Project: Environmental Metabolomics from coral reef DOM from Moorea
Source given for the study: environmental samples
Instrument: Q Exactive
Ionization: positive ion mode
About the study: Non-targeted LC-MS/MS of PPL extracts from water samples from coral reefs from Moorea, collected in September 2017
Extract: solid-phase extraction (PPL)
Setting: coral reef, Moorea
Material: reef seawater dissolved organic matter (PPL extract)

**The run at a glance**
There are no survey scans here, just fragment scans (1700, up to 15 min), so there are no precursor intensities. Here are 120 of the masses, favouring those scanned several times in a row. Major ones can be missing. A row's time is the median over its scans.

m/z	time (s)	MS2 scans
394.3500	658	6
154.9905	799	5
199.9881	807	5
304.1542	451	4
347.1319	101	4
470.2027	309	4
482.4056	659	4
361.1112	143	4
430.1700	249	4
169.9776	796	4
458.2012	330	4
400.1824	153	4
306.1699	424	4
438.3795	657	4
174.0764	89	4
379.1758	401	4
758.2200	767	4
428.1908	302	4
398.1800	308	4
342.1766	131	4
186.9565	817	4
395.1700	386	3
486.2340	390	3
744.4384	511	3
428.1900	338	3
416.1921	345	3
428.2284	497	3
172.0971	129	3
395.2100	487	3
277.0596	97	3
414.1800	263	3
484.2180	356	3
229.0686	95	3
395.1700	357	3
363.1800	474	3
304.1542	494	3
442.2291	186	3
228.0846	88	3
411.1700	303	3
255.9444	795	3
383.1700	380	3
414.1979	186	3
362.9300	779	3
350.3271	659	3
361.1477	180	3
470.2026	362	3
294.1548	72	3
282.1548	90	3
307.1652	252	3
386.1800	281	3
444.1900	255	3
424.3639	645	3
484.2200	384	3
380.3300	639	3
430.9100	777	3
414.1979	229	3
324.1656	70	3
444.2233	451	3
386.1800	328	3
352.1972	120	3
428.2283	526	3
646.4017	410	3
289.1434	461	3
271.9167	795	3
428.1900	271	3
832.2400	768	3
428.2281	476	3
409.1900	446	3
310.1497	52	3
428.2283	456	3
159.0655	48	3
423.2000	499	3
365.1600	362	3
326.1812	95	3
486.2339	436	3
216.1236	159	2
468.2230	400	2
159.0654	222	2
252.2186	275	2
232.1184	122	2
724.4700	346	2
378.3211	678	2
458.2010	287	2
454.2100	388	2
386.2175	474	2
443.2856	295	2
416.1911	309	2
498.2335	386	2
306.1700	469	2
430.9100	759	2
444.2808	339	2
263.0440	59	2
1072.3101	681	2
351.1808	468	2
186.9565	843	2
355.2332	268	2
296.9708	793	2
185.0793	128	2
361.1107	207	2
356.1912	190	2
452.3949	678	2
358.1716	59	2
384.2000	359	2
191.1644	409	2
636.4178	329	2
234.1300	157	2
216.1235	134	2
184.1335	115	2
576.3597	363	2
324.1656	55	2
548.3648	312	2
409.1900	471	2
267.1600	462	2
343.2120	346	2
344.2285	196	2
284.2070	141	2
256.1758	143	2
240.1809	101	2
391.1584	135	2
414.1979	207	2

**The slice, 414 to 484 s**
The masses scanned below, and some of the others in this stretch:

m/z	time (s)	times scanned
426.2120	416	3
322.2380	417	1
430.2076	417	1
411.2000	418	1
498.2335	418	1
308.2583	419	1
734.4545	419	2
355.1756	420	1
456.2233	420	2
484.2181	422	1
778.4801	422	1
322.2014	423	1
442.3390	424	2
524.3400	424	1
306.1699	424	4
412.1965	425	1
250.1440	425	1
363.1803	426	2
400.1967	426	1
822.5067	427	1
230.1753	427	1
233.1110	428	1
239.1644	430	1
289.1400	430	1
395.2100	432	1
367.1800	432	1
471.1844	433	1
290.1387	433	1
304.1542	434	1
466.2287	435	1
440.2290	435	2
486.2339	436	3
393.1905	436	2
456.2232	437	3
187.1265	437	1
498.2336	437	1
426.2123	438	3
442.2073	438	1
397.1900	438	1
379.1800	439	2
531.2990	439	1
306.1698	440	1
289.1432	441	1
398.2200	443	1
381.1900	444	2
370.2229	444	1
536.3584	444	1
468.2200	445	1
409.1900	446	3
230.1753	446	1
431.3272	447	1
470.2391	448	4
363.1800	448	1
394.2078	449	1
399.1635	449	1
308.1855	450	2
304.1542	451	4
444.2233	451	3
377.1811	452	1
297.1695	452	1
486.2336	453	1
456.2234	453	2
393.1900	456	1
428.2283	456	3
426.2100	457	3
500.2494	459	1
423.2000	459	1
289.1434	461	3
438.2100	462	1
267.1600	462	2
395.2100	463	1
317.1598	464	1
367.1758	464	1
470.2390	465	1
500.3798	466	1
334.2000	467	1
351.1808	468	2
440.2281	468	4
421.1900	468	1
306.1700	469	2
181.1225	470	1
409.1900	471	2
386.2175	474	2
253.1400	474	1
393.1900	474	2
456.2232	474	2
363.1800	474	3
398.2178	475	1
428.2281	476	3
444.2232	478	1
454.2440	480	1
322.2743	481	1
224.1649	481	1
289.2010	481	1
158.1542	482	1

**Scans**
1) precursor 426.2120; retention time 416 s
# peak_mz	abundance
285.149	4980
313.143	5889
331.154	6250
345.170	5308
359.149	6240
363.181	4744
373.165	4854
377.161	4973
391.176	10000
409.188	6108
C21H32NO8+; most likely C21H28O8 as [M+NH4]+. No structure assigned. Estimated probability 0.96.
Fragment ions: 285.149 = C18H21O3+; 313.143 = C19H21O4+; 331.154 = C19H23O5+; 345.170 = C20H25O5+; 359.149 = C20H23O6+; 363.181 = C20H27O6+; 373.165 = C21H25O6+; 377.161 = C20H25O7+; 391.176 = C21H27O7+

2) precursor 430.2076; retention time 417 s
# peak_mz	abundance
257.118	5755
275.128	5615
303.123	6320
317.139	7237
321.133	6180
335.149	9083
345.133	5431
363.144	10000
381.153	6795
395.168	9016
C20H32NO9+; most likely C20H28O9 as [M+NH4]+. No structure assigned. Estimated probability 0.96.
Fragment ions: 303.123 = C17H19O5+; 317.139 = C18H21O5+; 321.133 = C17H21O6+; 335.149 = C18H23O6+; 345.133 = C19H21O6+; 363.144 = C19H23O7+

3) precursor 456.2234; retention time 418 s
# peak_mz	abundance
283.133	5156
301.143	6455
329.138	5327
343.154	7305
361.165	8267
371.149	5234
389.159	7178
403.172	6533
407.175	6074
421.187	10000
C22H34NO9+; most likely C22H30O9 as [M+NH4]+. No structure assigned. Estimated probability 0.94.
Fragment ions: 329.138 = C19H21O5+; 343.154 = C20H23O5+; 361.165 = C20H25O6+; 371.149 = C21H23O6+; 389.159 = C21H25O7+; 421.187 = C22H29O8+

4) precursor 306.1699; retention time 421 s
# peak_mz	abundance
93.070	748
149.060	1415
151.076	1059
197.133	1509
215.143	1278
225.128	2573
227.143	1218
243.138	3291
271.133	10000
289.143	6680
C17H24NO4+; most likely C17H20O4 as [M+NH4]+. No structure assigned. Estimated probability 0.97.
Fragment ions: 93.070 = C7H9+; 149.060 = C9H9O2+; 151.076 = C9H11O2+; 197.133 = C15H17+; 215.143 = C15H19O+; 225.128 = C16H17O+; 227.143 = C16H19O+; 243.138 = C16H19O2+; 271.133 = C17H19O3+; 289.143 = C17H21O4+

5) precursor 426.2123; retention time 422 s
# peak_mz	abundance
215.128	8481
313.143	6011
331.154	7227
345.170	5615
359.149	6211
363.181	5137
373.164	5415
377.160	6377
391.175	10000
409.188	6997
C21H32NO8+; most likely C21H28O8 as [M+NH4]+. No structure assigned. Estimated probability 0.95.
Fragment ions: 215.128 = C11H19O4+; 313.143 = C19H21O4+; 331.154 = C19H23O5+; 345.170 = C20H25O5+; 359.149 = C20H23O6+; 363.181 = C20H27O6+; 373.164 = C21H25O6+; 377.160 = C20H25O7+; 391.175 = C21H27O7+

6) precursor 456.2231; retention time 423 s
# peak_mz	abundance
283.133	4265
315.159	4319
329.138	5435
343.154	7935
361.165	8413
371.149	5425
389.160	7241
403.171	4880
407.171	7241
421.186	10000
C22H34NO9+; most likely C22H30O9 as [M+NH4]+. No structure assigned. Estimated probability 0.97.
Fragment ions: 315.159 = C19H23O4+; 329.138 = C19H21O5+; 343.154 = C20H23O5+; 361.165 = C20H25O6+; 371.149 = C21H23O6+; 389.160 = C21H25O7+; 407.171 = C21H27O8+; 421.186 = C22H29O8+

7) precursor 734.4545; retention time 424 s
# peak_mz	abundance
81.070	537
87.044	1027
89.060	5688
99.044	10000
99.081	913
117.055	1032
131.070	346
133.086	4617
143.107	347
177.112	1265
C33H68NO16+; most likely C33H64O16 as [M+NH4]+. No structure assigned. Estimated probability 0.97.
Fragment ions: 81.070 = C6H9+; 87.044 = C4H7O2+; 89.060 = C4H9O2+; 99.044 = C5H7O2+; 99.081 = C6H11O+; 117.055 = C5H9O3+; 133.086 = C6H13O3+; 177.112 = C8H17O4+

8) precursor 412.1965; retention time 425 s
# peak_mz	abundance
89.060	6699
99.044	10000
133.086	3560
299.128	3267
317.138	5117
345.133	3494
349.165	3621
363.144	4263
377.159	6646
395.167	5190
C20H30NO8+; most likely C20H26O8 as [M+NH4]+. No structure assigned. Estimated probability 0.98.
Fragment ions: 89.060 = C4H9O2+; 99.044 = C5H7O2+; 133.086 = C6H13O3+; 299.128 = C18H19O4+; 317.138 = C18H21O5+; 345.133 = C19H21O6+; 349.165 = C19H25O6+; 363.144 = C19H23O7+; 377.159 = C20H25O7+

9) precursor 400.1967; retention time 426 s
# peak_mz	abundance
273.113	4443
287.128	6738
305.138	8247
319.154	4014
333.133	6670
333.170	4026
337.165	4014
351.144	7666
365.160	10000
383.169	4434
C19H30NO8+; most likely C19H26O8 as [M+NH4]+. No structure assigned. Estimated probability 0.98.
Fragment ions: 273.113 = C16H17O4+; 287.128 = C17H19O4+; 305.138 = C17H21O5+; 319.154 = C18H23O5+; 333.133 = C18H21O6+; 337.165 = C18H25O6+; 351.144 = C18H23O7+; 365.160 = C19H25O7+

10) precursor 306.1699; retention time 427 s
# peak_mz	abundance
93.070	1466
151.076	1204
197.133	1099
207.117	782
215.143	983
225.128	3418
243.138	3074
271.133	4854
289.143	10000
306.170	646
C17H24NO4+; most likely C17H20O4 as [M+NH4]+. No structure assigned. Estimated probability 0.99.
Fragment ions: 93.070 = C7H9+; 151.076 = C9H11O2+; 197.133 = C15H17+; 207.117 = C16H15+; 215.143 = C15H19O+; 225.128 = C16H17O+; 243.138 = C16H19O2+; 271.133 = C17H19O3+; 289.143 = C17H21O4+; 306.170 = C17H24NO4+ (precursor)

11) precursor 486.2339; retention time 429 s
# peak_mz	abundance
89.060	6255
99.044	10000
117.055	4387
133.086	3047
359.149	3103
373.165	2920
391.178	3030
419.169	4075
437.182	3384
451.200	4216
C23H36NO10+; most likely C23H32O10 as [M+NH4]+. No structure assigned. Estimated probability 0.85.
Fragment ions: 89.060 = C4H9O2+; 99.044 = C5H7O2+; 117.055 = C5H9O3+; 133.086 = C6H13O3+; 359.149 = C20H23O6+; 373.165 = C21H25O6+; 437.182 = C22H29O9+

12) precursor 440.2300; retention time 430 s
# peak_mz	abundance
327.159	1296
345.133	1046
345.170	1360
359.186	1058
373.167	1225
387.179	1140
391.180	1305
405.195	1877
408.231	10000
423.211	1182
C22H34NO8+; most likely C22H30O8 as [M+NH4]+. No structure assigned. Much of the strong signal is not assigned to this ion.

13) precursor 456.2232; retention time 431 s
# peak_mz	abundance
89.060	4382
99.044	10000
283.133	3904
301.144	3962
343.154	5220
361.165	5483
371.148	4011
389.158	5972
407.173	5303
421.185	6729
C22H34NO9+; most likely C22H30O9 as [M+NH4]+. No structure assigned. Estimated probability 0.94.
Fragment ions: 89.060 = C4H9O2+; 99.044 = C5H7O2+; 343.154 = C20H23O5+; 361.165 = C20H25O6+; 371.148 = C21H23O6+; 421.185 = C22H29O8+

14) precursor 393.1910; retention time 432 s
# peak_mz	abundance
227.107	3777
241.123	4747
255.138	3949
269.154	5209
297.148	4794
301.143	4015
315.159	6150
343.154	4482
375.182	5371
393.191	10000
C21H29O7+; most likely C21H28O7 as [M+H]+. No structure assigned. Estimated probability 0.88.
Fragment ions: 227.107 = C15H15O2+; 241.123 = C16H17O2+; 255.138 = C17H19O2+; 269.154 = C18H21O2+; 297.148 = C19H21O3+; 301.143 = C18H21O4+; 315.159 = C19H23O4+; 343.154 = C20H23O5+; 393.191 = C21H29O7+ (precursor)

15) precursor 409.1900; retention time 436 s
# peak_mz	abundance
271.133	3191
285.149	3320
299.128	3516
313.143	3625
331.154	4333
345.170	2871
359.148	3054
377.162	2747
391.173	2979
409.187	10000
Reads as calcium adduct ion (CaC17H36NO5Cl+). Estimated probability 0.80.

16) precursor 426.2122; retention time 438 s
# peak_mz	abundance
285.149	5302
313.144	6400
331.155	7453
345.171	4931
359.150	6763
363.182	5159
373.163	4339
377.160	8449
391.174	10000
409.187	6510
C21H32NO8+; most likely C21H28O8 as [M+NH4]+. No structure assigned. Estimated probability 0.95.
Fragment ions: 285.149 = C18H21O3+; 313.144 = C19H21O4+; 331.155 = C19H23O5+; 345.171 = C20H25O5+; 359.150 = C20H23O6+; 363.182 = C20H27O6+; 377.160 = C20H25O7+; 409.187 = C21H29O8+

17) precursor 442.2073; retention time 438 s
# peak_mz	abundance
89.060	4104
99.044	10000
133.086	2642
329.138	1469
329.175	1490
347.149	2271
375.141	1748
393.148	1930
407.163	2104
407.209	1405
C21H32NO9+; most likely C21H28O9 as [M+NH4]+. No structure assigned. This scan alone may not settle the call. Estimated probability 0.93.
Fragment ions: 89.060 = C4H9O2+; 99.044 = C5H7O2+; 133.086 = C6H13O3+; 329.138 = C19H21O5+; 329.175 = C20H25O4+; 347.149 = C19H23O6+

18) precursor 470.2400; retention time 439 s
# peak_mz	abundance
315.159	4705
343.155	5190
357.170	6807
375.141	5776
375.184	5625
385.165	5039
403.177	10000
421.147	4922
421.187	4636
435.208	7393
C23H36NO9+; most likely C23H32O9 as [M+NH4]+. No structure assigned.

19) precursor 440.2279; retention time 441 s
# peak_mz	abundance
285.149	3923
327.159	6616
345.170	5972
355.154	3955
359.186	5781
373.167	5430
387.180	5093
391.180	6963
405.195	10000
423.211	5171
C22H34NO8+; most likely C22H30O8 as [M+NH4]+. No structure assigned. Estimated probability 0.98.
Fragment ions: 327.159 = C20H23O4+; 345.170 = C20H25O5+; 355.154 = C21H23O5+; 359.186 = C21H27O5+; 387.180 = C22H27O6+

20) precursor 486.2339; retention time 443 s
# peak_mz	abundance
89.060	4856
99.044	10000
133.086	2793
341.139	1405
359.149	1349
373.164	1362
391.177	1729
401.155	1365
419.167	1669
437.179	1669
C23H36NO10+; most likely C23H32O10 as [M+NH4]+. No structure assigned. Estimated probability 0.85.
Fragment ions: 89.060 = C4H9O2+; 99.044 = C5H7O2+; 133.086 = C6H13O3+; 341.139 = C20H21O5+; 359.149 = C20H23O6+; 373.164 = C21H25O6+

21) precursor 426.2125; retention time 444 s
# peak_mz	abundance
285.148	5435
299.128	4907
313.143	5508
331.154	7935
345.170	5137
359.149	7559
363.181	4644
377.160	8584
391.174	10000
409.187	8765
C21H32NO8+; most likely C21H28O8 as [M+NH4]+. No structure assigned. Estimated probability 0.95.
Fragment ions: 285.148 = C18H21O3+; 299.128 = C18H19O4+; 313.143 = C19H21O4+; 331.154 = C19H23O5+; 345.170 = C20H25O5+; 359.149 = C20H23O6+; 363.181 = C20H27O6+; 377.160 = C20H25O7+; 409.187 = C21H29O8+

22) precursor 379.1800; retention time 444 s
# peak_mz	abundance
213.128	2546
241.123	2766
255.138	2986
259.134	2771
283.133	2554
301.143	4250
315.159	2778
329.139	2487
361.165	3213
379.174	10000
Reads as calcium adduct ion (CaC16H34NO4Cl+). Estimated probability 0.55.

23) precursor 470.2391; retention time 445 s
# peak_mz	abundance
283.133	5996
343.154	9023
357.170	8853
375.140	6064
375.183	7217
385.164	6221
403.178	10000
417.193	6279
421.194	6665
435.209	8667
C23H36NO9+; most likely C23H32O9 as [M+NH4]+. No structure assigned.

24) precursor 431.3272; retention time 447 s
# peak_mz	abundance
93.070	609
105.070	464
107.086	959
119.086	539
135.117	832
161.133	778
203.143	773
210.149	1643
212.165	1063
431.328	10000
C26H43N2O3+; most likely C26H42N2O3 as [M+H]+. No structure assigned. Estimated probability 0.89.
Fragment ions: 93.070 = C7H9+; 105.070 = C8H9+; 107.086 = C8H11+; 119.086 = C9H11+; 135.117 = C10H15+; 161.133 = C12H17+; 203.143 = C14H19O+; 210.149 = C12H20NO2+; 212.165 = C12H22NO2+; 431.328 = C26H43N2O3+ (precursor)

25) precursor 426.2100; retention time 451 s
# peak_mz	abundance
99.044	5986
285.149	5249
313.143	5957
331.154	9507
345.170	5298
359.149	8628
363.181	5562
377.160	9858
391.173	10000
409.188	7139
Precursor loses H2O + NH3 to 391.173. Fragments with one fitting formula: 99.044 C5H7O2+. No confident formula. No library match.

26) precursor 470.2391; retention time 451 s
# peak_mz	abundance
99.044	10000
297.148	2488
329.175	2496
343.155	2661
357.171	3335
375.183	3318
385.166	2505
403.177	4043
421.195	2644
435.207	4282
C23H36NO9+; most likely C23H32O9 as [M+NH4]+. No structure assigned.

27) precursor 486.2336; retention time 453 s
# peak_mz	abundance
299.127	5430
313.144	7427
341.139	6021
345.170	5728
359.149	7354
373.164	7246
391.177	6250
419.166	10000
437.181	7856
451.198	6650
C23H36NO10+; most likely C23H32O10 as [M+NH4]+. No structure assigned. Estimated probability 0.95.
Fragment ions: 341.139 = C20H21O5+; 345.170 = C20H25O5+; 359.149 = C20H23O6+; 373.164 = C21H25O6+; 437.181 = C22H29O9+; 451.198 = C23H31O9+

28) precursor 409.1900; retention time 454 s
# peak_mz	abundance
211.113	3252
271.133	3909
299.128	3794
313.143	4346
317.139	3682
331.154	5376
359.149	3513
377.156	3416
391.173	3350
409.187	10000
Reads as calcium adduct ion (CaC17H36NO5Cl+). Estimated probability 0.66.

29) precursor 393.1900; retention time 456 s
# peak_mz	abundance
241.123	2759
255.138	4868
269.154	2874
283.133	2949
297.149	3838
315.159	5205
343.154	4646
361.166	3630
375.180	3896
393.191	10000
C21H29O7+; most likely C21H28O7 as [M+H]+. No structure assigned. Estimated probability 0.84.
Fragment ions: 241.123 = C16H17O2+; 255.138 = C17H19O2+; 269.154 = C18H21O2+; 283.133 = C18H19O3+; 297.149 = C19H21O3+; 315.159 = C19H23O4+; 343.154 = C20H23O5+; 375.180 = C21H27O6+; 393.191 = C21H29O7+ (precursor)

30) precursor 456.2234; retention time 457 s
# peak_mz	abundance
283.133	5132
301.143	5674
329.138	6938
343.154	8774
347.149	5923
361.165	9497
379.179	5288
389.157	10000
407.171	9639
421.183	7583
C22H34NO9+; most likely C22H30O9 as [M+NH4]+. No structure assigned.

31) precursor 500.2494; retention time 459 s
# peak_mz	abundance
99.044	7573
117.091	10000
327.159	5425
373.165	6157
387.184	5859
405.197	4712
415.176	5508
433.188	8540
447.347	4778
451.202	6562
C24H38NO10+; most likely C24H34O10 as [M+NH4]+. No structure assigned. Estimated probability 0.94.
Fragment ions: 99.044 = C5H7O2+; 117.091 = C6H13O2+; 373.165 = C21H25O6+; 415.176 = C23H27O7+

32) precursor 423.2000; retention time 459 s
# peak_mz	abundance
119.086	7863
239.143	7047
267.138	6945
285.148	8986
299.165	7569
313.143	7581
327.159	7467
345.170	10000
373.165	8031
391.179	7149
C22H31O8+; most likely C22H30O8 as [M+H]+. No structure assigned. Estimated probability 0.88.
Fragment ions: 119.086 = C9H11+; 239.143 = C17H19O+; 285.148 = C18H21O3+; 299.165 = C19H23O3+; 313.143 = C19H21O4+; 327.159 = C20H23O4+; 345.170 = C20H25O5+; 373.165 = C21H25O6+

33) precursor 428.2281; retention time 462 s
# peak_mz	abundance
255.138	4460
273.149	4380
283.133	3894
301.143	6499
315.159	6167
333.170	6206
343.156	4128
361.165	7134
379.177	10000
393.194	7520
C21H34NO8+; most likely C21H30O8 as [M+NH4]+. No structure assigned. Estimated probability 0.96.
Fragment ions: 283.133 = C18H19O3+; 301.143 = C18H21O4+; 315.159 = C19H23O4+; 333.170 = C19H25O5+; 361.165 = C20H25O6+

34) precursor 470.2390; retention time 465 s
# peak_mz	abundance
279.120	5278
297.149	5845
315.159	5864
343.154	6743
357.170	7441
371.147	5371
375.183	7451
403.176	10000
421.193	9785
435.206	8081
The ion is C23H36NO9+.

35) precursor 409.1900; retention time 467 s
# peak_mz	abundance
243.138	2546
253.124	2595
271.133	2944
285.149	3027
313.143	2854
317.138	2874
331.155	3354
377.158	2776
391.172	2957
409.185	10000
Reads as calcium adduct ion (CaC17H36NO5Cl+). Estimated probability 0.66.

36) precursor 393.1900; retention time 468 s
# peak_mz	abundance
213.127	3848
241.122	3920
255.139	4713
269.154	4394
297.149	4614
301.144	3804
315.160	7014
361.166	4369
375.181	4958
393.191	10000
C21H29O7+; most likely C21H28O7 as [M+H]+. No structure assigned. Estimated probability 0.74.
Fragment ions: 213.127 = C15H17O+; 241.122 = C16H17O2+; 255.139 = C17H19O2+; 269.154 = C18H21O2+; 297.149 = C19H21O3+; 301.144 = C18H21O4+; 315.160 = C19H23O4+; 361.166 = C20H25O6+; 375.181 = C21H27O6+; 393.191 = C21H29O7+ (precursor)

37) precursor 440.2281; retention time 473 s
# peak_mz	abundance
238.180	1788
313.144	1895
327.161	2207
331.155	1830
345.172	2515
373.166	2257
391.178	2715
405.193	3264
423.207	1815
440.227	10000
The ion is C22H34NO8+.

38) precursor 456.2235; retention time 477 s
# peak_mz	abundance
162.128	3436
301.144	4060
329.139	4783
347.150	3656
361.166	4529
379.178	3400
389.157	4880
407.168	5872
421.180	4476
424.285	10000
The ion is C22H34NO9+.

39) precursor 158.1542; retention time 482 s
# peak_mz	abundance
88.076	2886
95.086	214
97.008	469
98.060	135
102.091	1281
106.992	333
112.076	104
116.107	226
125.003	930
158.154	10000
C9H20NO+; most likely C9H19NO as [M+H]+. No structure assigned. Estimated probability 0.96.
Fragment ions: 88.076 = C4H10NO+; 95.086 = C7H11+; 102.091 = C5H12NO+; 116.107 = C6H14NO+; 158.154 = C9H20NO+ (precursor)

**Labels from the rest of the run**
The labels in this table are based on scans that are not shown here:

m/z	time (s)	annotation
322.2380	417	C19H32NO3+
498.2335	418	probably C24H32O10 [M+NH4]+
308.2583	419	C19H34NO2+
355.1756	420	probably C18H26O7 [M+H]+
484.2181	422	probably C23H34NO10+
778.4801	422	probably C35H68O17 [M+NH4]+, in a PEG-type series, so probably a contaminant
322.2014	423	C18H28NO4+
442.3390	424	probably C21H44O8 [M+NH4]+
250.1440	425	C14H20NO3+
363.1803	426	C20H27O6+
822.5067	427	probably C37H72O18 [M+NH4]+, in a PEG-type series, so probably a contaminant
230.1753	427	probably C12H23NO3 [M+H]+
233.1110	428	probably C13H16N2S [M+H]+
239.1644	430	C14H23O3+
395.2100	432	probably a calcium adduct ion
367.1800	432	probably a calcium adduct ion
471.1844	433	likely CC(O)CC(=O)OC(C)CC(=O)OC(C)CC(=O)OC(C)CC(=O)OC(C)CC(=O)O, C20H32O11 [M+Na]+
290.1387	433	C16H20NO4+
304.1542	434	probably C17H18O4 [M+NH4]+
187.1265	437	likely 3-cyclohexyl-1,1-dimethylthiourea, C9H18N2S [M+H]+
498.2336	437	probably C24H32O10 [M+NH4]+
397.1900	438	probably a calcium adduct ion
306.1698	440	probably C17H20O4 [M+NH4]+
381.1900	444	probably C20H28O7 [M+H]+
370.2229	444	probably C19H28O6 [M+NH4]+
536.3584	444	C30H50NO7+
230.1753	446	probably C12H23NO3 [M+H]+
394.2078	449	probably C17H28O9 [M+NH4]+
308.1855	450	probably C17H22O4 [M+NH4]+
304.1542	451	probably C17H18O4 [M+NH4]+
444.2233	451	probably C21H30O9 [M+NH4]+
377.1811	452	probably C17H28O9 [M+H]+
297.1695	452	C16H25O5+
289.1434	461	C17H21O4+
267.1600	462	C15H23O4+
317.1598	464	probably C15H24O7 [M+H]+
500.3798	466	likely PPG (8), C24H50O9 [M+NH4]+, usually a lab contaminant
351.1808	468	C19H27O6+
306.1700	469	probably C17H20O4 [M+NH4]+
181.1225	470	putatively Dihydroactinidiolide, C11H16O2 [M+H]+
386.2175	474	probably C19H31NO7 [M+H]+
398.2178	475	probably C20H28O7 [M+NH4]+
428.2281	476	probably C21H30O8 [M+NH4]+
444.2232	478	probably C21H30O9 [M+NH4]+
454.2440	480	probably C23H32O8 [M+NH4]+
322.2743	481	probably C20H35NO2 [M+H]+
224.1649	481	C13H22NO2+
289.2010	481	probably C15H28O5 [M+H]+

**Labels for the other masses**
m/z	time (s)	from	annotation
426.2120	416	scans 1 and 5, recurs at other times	probably C21H28O8 [M+NH4]+ (perhaps background, or a peak's tail)
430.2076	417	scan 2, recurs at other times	probably C20H28O9 [M+NH4]+ (perhaps background, or a peak's tail)
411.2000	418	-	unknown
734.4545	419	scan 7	probably C33H64O16 [M+NH4]+, in a PEG-type series, so probably a contaminant
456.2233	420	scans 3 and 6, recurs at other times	probably C22H30O9 [M+NH4]+ (perhaps background, or a peak's tail)
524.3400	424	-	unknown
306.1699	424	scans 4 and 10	probably C17H20O4 [M+NH4]+
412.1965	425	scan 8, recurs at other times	probably C20H26O8 [M+NH4]+ (perhaps background, or a peak's tail)
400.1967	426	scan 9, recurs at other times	probably C19H26O8 [M+NH4]+ (perhaps background, or a peak's tail)
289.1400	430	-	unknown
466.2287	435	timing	probably [M+NH4]+ of the molecule that gives 471.1844 (C20H32O11)
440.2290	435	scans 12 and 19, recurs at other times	probably C22H30O8 [M+NH4]+ (the spectrum may be mixed) (perhaps background, or a peak's tail)
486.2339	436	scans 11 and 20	probably C23H32O10 [M+NH4]+
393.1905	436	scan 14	probably C21H28O7 [M+H]+
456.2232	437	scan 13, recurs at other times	probably C22H30O9 [M+NH4]+ (perhaps background, or a peak's tail)
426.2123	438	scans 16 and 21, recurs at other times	probably C21H28O8 [M+NH4]+ (perhaps background, or a peak's tail)
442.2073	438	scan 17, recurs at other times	probably C21H28O9 [M+NH4]+ (perhaps background, or a peak's tail)
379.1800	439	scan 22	probably a calcium adduct ion
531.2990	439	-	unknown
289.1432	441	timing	probably [M+H]+ of the molecule that gives 306.1698 (C17H20O4)
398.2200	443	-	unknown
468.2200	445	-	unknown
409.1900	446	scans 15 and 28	probably a calcium adduct ion
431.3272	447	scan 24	probably C26H42N2O3 [M+H]+
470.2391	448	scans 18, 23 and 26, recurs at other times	probably C23H32O9 [M+NH4]+ (perhaps background, or a peak's tail)
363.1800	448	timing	probably [M+H-H2O]+ of the molecule that gives 381.1900 (C20H28O7)
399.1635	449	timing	probably [M+Na]+ of the molecule that gives 377.1811 (C17H28O9)
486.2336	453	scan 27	probably C23H32O10 [M+NH4]+
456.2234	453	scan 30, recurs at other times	probably C22H30O9 [M+NH4]+ (perhaps background, or a peak's tail)
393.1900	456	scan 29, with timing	probably [M+H-H2O]+ of the molecule that gives 428.2283 (C21H30O8)
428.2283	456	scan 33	probably C21H30O8 [M+NH4]+
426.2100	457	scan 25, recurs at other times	unknown (perhaps background, or a peak's tail)
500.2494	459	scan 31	probably C24H34O10 [M+NH4]+
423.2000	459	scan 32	probably C22H30O8 [M+H]+
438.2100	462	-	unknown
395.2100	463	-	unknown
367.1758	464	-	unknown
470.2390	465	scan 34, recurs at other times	probably C23H36NO9+ (perhaps background, or a peak's tail)
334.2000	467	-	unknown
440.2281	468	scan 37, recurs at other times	probably C22H34NO8+ (perhaps background, or a peak's tail)
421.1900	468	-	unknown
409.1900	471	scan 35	probably a calcium adduct ion
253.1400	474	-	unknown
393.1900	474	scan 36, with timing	probably [M+H-H2O]+ of the molecule that gives 428.2281 (C21H30O8)
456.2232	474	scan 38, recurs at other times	probably C22H34NO9+ (perhaps background, or a peak's tail)
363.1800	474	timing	probably [M+H-H2O]+ of the molecule that gives 398.2178 (C20H28O7)
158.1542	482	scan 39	probably C9H19NO [M+H]+

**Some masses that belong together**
- At 433 s, 2 masses probably come from one molecule, likely CC(O)CC(=O)OC(C)CC(=O)OC(C)CC(=O)OC(C)CC(=O)OC(C)CC(=O)O (C20H32O11): 471.1844 [M+Na]+ and 466.2287 [M+NH4]+.
- At 440 s, 2 masses probably come from one molecule, C17H20O4: 306.1698 [M+NH4]+ and 289.1432 [M+H]+.
- At 444 s, 2 masses probably come from one molecule, C20H28O7: 381.1900 [M+H]+ and 363.1800 [M+H-H2O]+.
- At 452 s, 2 masses probably come from one molecule, C17H28O9: 377.1811 [M+H]+ and 399.1635 [M+Na]+.
- At 456 s, 2 masses probably come from one molecule, C21H30O8: 428.2283 [M+NH4]+ and 393.1900 [M+H-H2O]+.
- At 475 s, 2 masses probably come from one molecule, C20H28O7: 398.2178 [M+NH4]+ and 363.1800 [M+H-H2O]+.
- At 476 s, 2 masses probably come from one molecule, C21H30O8: 428.2281 [M+NH4]+ and 393.1900 [M+H-H2O]+.